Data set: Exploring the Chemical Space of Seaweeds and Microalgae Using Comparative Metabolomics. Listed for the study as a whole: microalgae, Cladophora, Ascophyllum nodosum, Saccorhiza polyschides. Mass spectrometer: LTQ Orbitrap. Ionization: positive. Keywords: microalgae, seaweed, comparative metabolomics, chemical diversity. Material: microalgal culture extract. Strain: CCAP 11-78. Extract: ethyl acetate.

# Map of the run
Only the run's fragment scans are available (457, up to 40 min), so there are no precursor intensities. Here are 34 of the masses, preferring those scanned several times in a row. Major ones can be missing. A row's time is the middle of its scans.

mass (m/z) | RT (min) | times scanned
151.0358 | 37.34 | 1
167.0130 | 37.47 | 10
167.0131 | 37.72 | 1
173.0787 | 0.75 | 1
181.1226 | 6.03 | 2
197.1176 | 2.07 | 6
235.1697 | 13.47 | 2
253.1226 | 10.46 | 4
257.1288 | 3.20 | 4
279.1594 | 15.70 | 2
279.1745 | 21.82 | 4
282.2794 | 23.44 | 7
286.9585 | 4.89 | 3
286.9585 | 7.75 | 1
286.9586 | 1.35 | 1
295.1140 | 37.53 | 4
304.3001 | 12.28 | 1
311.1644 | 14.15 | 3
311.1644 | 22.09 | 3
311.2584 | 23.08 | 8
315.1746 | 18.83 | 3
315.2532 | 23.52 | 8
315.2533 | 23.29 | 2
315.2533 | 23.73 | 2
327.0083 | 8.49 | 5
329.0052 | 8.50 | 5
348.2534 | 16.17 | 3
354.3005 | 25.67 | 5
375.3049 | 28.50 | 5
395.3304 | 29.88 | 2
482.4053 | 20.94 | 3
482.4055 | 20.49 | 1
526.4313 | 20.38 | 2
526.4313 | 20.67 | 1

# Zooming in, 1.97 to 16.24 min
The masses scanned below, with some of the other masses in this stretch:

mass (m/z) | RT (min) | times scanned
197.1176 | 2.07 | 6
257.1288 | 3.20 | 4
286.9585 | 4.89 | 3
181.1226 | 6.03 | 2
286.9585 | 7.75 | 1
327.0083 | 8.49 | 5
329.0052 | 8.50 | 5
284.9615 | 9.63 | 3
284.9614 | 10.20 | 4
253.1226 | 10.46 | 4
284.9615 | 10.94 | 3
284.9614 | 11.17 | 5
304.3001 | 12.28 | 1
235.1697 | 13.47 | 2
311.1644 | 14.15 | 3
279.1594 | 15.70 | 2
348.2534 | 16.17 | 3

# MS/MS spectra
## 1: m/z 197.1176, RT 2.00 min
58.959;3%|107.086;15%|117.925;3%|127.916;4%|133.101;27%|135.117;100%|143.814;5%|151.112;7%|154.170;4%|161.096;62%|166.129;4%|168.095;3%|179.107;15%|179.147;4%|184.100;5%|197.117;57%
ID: Formula C11H16O3, ion [M+H]+. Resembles Loliolide (CC1(C)CC(O)CC2(C)OC(=O)C=C12) but not peak for peak; possibly an isomer.
Fragment ions:
  107.086 C8H11+
  133.101 C10H13+
  135.117 C10H15+
  151.112 C10H15O+
  161.096 C11H13O+
  179.107 C11H15O2+
  197.117 precursor

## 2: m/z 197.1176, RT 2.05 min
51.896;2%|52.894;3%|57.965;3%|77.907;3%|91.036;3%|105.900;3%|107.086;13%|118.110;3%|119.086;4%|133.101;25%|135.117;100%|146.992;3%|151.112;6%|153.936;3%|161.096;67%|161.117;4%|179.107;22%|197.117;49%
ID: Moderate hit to Loliolide, CC1(C)CC(O)CC2(C)OC(=O)C=C12; C11H16O3 as [M+H]+. The formula is firmer than the structure.
Fragment ions:
  107.086 C8H11+
  119.086 C9H11+
  133.101 C10H13+
  135.117 C10H15+
  151.112 C10H15O+
  161.096 C11H13O+
  179.107 C11H15O2+
  197.117 precursor

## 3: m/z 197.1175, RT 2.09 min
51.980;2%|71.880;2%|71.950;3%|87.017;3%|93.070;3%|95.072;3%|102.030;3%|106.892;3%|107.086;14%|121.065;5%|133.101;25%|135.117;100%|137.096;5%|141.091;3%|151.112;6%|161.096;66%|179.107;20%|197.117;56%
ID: Level 3: C11H16O3 | [M+H]+ | Loliolide or isomer | CC1(C)CC(O)CC2(C)OC(=O)C=C12.
Fragment ions:
  93.070 C7H9+
  107.086 C8H11+
  121.065 C8H9O+
  133.101 C10H13+
  135.117 C10H15+
  137.096 C9H13O+
  151.112 C10H15O+
  161.096 C11H13O+
  179.107 C11H15O2+
  197.117 precursor

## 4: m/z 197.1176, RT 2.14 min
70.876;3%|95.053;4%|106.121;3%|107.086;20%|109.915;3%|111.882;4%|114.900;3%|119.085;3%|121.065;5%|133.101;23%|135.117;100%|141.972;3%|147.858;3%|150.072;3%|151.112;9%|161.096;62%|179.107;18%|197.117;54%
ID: Formula C11H16O3, ion [M+H]+. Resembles Loliolide (CC1(C)CC(O)CC2(C)OC(=O)C=C12) but not peak for peak; possibly an isomer.
Fragment ions:
  107.086 C8H11+
  119.085 C9H11+
  121.065 C8H9O+
  133.101 C10H13+
  135.117 C10H15+
  151.112 C10H15O+
  161.096 C11H13O+
  179.107 C11H15O2+
  197.117 precursor

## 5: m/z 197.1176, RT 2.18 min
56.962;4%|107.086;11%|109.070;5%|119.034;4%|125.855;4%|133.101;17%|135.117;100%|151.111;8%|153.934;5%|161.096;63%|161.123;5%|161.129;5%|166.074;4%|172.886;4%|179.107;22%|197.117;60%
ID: C11H16O3, [M+H]+: Loliolide or an isomer (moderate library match). CC1(C)CC(O)CC2(C)OC(=O)C=C12.
Fragment ions:
  107.086 C8H11+
  133.101 C10H13+
  135.117 C10H15+
  151.111 C10H15O+
  161.096 C11H13O+
  179.107 C11H15O2+
  197.117 precursor

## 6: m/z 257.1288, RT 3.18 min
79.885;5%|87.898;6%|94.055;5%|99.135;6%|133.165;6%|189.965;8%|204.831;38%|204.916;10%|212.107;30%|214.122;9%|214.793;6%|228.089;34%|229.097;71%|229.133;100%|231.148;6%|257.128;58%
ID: Ion formula C15H17N2O2+; adduct and structure open.
Fragment ions:
  212.107 C14H14NO+
  214.122 C14H16NO+
  228.089 C13H12N2O2+•
  229.097 C13H13N2O2+
  229.133 C14H17N2O+
  257.128 precursor

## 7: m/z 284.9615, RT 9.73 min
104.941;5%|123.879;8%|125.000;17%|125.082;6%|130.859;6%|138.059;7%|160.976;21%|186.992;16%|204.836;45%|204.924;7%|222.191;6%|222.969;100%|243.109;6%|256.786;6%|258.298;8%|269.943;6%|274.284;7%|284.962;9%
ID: [M+H]+ of C6H12Cl3O4P, probably Tris(2-chloroethyl) phosphate, O=P(OCCCl)(OCCCl)OCCCl. A better scan would help confirm this.
Ranked candidates for C6H12Cl3O4P [M+H]+:
  Tris(2-chloroethyl) phosphate, O=P(OCCCl)(OCCCl)OCCCl (87%)
  not listed (13%)

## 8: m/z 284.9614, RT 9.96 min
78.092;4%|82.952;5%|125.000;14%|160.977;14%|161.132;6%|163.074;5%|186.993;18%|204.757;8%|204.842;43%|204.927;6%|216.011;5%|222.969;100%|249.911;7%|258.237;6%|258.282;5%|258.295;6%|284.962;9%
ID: Ion formula C6H13Cl3O4P+; adduct and structure open. A better scan would help confirm this.

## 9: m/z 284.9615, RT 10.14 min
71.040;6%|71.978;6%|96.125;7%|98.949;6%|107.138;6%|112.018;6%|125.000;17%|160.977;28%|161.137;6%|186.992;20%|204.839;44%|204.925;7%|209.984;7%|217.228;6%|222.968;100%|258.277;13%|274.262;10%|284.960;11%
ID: [M+H]+ of C6H12Cl3O4P, probably Tris(2-chloroethyl) phosphate, O=P(OCCCl)(OCCCl)OCCCl. A better scan would help confirm this.
Ranked candidates for C6H12Cl3O4P [M+H]+:
  Tris(2-chloroethyl) phosphate, O=P(OCCCl)(OCCCl)OCCCl (89%)
  not listed (11%)

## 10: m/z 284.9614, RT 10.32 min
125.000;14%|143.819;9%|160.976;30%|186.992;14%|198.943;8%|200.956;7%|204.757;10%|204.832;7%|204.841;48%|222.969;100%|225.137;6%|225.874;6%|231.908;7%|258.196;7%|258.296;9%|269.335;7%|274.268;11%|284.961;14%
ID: [M+H]+ of C6H12Cl3O4P, probably Tris(2-chloroethyl) phosphate, O=P(OCCCl)(OCCCl)OCCCl. A better scan would help confirm this.
Ranked candidates for C6H12Cl3O4P [M+H]+:
  Tris(2-chloroethyl) phosphate, O=P(OCCCl)(OCCCl)OCCCl (89%)
  not listed (11%)

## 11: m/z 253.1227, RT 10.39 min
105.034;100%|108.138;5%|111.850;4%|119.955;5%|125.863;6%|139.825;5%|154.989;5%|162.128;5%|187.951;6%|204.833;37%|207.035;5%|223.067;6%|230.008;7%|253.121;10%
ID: Best ion formula, uncertain: C17H17O2+. A better scan would help confirm this.
Fragment ions:
  105.034 C7H5O+
  253.121 precursor

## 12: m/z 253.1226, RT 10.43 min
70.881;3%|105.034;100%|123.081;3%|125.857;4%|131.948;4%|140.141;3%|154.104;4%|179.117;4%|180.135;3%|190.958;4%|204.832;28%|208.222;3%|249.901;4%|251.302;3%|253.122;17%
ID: Best ion formula, uncertain: C17H17O2+. A better scan would help confirm this.
Fragment ions:
  105.034 C7H5O+
  253.122 precursor

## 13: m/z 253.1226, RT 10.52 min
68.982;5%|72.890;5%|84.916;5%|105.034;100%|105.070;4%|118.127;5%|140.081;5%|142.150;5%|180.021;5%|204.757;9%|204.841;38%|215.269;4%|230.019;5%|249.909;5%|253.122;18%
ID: Best ion formula, uncertain: C17H17O2+. A better scan would help confirm this.
Fragment ions:
  105.034 C7H5O+
  105.070 C8H9+
  253.122 precursor

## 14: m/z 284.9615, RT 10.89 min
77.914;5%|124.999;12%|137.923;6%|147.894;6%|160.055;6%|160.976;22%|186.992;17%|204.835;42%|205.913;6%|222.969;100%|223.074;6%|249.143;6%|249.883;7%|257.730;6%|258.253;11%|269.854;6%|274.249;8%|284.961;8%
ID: [M+H]+ of C6H12Cl3O4P, probably Tris(2-chloroethyl) phosphate, O=P(OCCCl)(OCCCl)OCCCl. A better scan would help confirm this.
Ranked candidates for C6H12Cl3O4P [M+H]+:
  Tris(2-chloroethyl) phosphate, O=P(OCCCl)(OCCCl)OCCCl (85%)
  not listed (15%)

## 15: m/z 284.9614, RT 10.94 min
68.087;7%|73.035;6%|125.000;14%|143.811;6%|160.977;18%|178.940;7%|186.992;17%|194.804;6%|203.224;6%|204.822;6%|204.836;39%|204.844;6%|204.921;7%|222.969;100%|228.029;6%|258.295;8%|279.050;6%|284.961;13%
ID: Ion formula C6H13Cl3O4P+; adduct and structure open. A better scan would help confirm this.

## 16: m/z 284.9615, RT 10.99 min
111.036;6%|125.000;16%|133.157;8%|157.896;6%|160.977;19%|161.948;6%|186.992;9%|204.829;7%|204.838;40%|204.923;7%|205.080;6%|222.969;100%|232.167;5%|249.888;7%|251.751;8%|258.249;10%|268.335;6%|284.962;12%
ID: Ion formula C6H13Cl3O4P+; adduct and structure open. A better scan would help confirm this.

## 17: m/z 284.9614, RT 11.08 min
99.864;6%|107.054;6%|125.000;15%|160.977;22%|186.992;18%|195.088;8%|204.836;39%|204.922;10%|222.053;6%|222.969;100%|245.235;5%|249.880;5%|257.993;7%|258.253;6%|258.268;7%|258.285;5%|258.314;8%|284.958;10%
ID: [M+H]+ of C6H12Cl3O4P, probably Tris(2-chloroethyl) phosphate, O=P(OCCCl)(OCCCl)OCCCl. A better scan would help confirm this.
Ranked candidates for C6H12Cl3O4P [M+H]+:
  Tris(2-chloroethyl) phosphate, O=P(OCCCl)(OCCCl)OCCCl (85%)
  not listed (15%)

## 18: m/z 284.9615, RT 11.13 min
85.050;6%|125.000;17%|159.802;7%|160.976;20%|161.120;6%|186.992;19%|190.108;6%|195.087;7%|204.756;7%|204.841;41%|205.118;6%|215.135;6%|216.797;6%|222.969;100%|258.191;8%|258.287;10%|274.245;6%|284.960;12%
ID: Tentatively Tris(2-chloroethyl) phosphate, O=P(OCCCl)(OCCCl)OCCCl (C6H12Cl3O4P, [M+H]+). A better scan would help confirm this.
Ranked candidates for C6H12Cl3O4P [M+H]+:
  Tris(2-chloroethyl) phosphate, O=P(OCCCl)(OCCCl)OCCCl (54%)
  not listed (46%)

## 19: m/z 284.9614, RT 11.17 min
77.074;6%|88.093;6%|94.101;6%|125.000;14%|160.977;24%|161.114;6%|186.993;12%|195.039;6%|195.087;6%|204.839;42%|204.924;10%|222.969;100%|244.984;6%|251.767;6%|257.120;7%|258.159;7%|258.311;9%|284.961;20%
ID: Tentatively Tris(2-chloroethyl) phosphate, O=P(OCCCl)(OCCCl)OCCCl (C6H12Cl3O4P, [M+H]+). A better scan would help confirm this.
Ranked candidates for C6H12Cl3O4P [M+H]+:
  Tris(2-chloroethyl) phosphate, O=P(OCCCl)(OCCCl)OCCCl (54%)
  not listed (46%)

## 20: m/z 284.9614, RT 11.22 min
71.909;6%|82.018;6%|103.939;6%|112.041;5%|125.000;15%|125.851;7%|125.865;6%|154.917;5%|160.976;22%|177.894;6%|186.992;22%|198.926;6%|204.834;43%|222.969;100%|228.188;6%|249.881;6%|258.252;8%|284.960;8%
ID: [M+H]+ of C6H12Cl3O4P, probably Tris(2-chloroethyl) phosphate, O=P(OCCCl)(OCCCl)OCCCl. Class: Organic phosphoric acids and derivatives. A better scan would help confirm this.
Ranked candidates for C6H12Cl3O4P [M+H]+:
  Tris(2-chloroethyl) phosphate, O=P(OCCCl)(OCCCl)OCCCl (85%)
  not listed (15%)

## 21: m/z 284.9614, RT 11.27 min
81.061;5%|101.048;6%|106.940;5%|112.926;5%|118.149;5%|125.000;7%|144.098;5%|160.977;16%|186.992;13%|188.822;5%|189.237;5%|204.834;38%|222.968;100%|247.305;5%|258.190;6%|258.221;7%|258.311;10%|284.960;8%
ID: [M+H]+ of C6H12Cl3O4P, probably Tris(2-chloroethyl) phosphate, O=P(OCCCl)(OCCCl)OCCCl. A better scan would help confirm this.
Ranked candidates for C6H12Cl3O4P [M+H]+:
  Tris(2-chloroethyl) phosphate, O=P(OCCCl)(OCCCl)OCCCl (85%)
  not listed (15%)

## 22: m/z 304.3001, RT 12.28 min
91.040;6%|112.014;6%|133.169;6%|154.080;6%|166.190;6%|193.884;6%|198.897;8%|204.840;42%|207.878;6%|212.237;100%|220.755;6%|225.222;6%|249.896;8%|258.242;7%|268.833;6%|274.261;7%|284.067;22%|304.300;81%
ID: Ion formula C21H38N+; adduct and structure open. Class: Benzene and substituted derivatives.
Fragment ions:
  212.237 C14H30N+
  304.300 precursor

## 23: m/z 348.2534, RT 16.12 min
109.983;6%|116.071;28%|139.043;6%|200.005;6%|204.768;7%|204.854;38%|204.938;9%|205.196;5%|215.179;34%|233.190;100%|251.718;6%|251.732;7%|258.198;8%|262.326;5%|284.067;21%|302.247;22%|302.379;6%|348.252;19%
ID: Ion formula C21H34NO3+; adduct and structure open.
Fragment ions:
  116.071 C5H10NO2+
  205.196 C15H25+
  215.179 C16H23+
  233.190 C16H25O+
  348.252 precursor

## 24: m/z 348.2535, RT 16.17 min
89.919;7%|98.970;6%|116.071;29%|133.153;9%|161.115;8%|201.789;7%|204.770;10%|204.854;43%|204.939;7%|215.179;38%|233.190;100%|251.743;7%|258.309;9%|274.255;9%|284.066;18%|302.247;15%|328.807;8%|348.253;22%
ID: Ion formula C21H34NO3+; adduct and structure open.
Fragment ions:
  116.071 C5H10NO2+
  215.179 C16H23+
  233.190 C16H25O+
  348.253 precursor

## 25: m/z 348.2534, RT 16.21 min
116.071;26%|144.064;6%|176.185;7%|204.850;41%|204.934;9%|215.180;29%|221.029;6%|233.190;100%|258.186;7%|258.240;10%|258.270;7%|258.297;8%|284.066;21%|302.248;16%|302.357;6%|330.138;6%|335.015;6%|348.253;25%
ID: Ion formula C21H34NO3+; adduct and structure open.
Fragment ions:
  116.071 C5H10NO2+
  215.180 C16H23+
  233.190 C16H25O+
  258.186 C17H24NO+
  302.248 C20H32NO+
  348.253 precursor

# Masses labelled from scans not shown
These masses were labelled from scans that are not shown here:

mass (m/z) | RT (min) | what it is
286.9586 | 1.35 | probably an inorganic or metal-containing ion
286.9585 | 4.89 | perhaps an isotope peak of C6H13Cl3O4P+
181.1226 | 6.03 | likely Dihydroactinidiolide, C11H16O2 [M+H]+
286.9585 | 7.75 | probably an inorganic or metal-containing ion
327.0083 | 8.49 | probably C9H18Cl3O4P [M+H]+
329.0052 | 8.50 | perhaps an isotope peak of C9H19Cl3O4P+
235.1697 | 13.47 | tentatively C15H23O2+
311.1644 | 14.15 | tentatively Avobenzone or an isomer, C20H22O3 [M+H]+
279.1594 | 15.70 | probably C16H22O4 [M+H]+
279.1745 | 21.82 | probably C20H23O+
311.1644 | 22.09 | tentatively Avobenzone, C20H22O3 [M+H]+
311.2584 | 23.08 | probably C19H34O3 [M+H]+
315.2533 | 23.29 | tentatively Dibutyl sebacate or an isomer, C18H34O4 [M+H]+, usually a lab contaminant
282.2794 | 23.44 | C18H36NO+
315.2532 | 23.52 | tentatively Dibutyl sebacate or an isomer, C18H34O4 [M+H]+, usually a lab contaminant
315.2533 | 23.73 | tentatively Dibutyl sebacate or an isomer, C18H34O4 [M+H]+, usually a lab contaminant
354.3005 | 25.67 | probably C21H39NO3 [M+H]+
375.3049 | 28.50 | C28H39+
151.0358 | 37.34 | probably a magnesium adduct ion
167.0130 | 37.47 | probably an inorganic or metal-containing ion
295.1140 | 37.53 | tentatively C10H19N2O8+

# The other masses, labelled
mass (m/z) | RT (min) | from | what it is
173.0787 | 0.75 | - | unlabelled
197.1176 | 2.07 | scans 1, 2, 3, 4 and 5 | tentatively Loliolide or an isomer, C11H16O3 [M+H]+
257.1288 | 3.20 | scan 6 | C15H17N2O2+
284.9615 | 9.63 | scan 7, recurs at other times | likely Tris(2-chloroethyl) phosphate, C6H12Cl3O4P [M+H]+, usually a lab contaminant (perhaps background, or a peak's tail)
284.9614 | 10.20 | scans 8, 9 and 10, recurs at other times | likely Tris(2-chloroethyl) phosphate, C6H12Cl3O4P [M+H]+, usually a lab contaminant (perhaps background, or a peak's tail)
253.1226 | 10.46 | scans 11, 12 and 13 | tentatively C17H17O2+
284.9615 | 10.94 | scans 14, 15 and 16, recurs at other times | likely Tris(2-chloroethyl) phosphate, C6H12Cl3O4P [M+H]+, usually a lab contaminant (perhaps background, or a peak's tail)
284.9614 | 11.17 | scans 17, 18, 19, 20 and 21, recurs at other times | likely Tris(2-chloroethyl) phosphate, C6H12Cl3O4P [M+H]+, usually a lab contaminant (perhaps background, or a peak's tail)
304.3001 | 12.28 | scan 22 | C21H38N+
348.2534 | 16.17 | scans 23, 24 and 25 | C21H34NO3+
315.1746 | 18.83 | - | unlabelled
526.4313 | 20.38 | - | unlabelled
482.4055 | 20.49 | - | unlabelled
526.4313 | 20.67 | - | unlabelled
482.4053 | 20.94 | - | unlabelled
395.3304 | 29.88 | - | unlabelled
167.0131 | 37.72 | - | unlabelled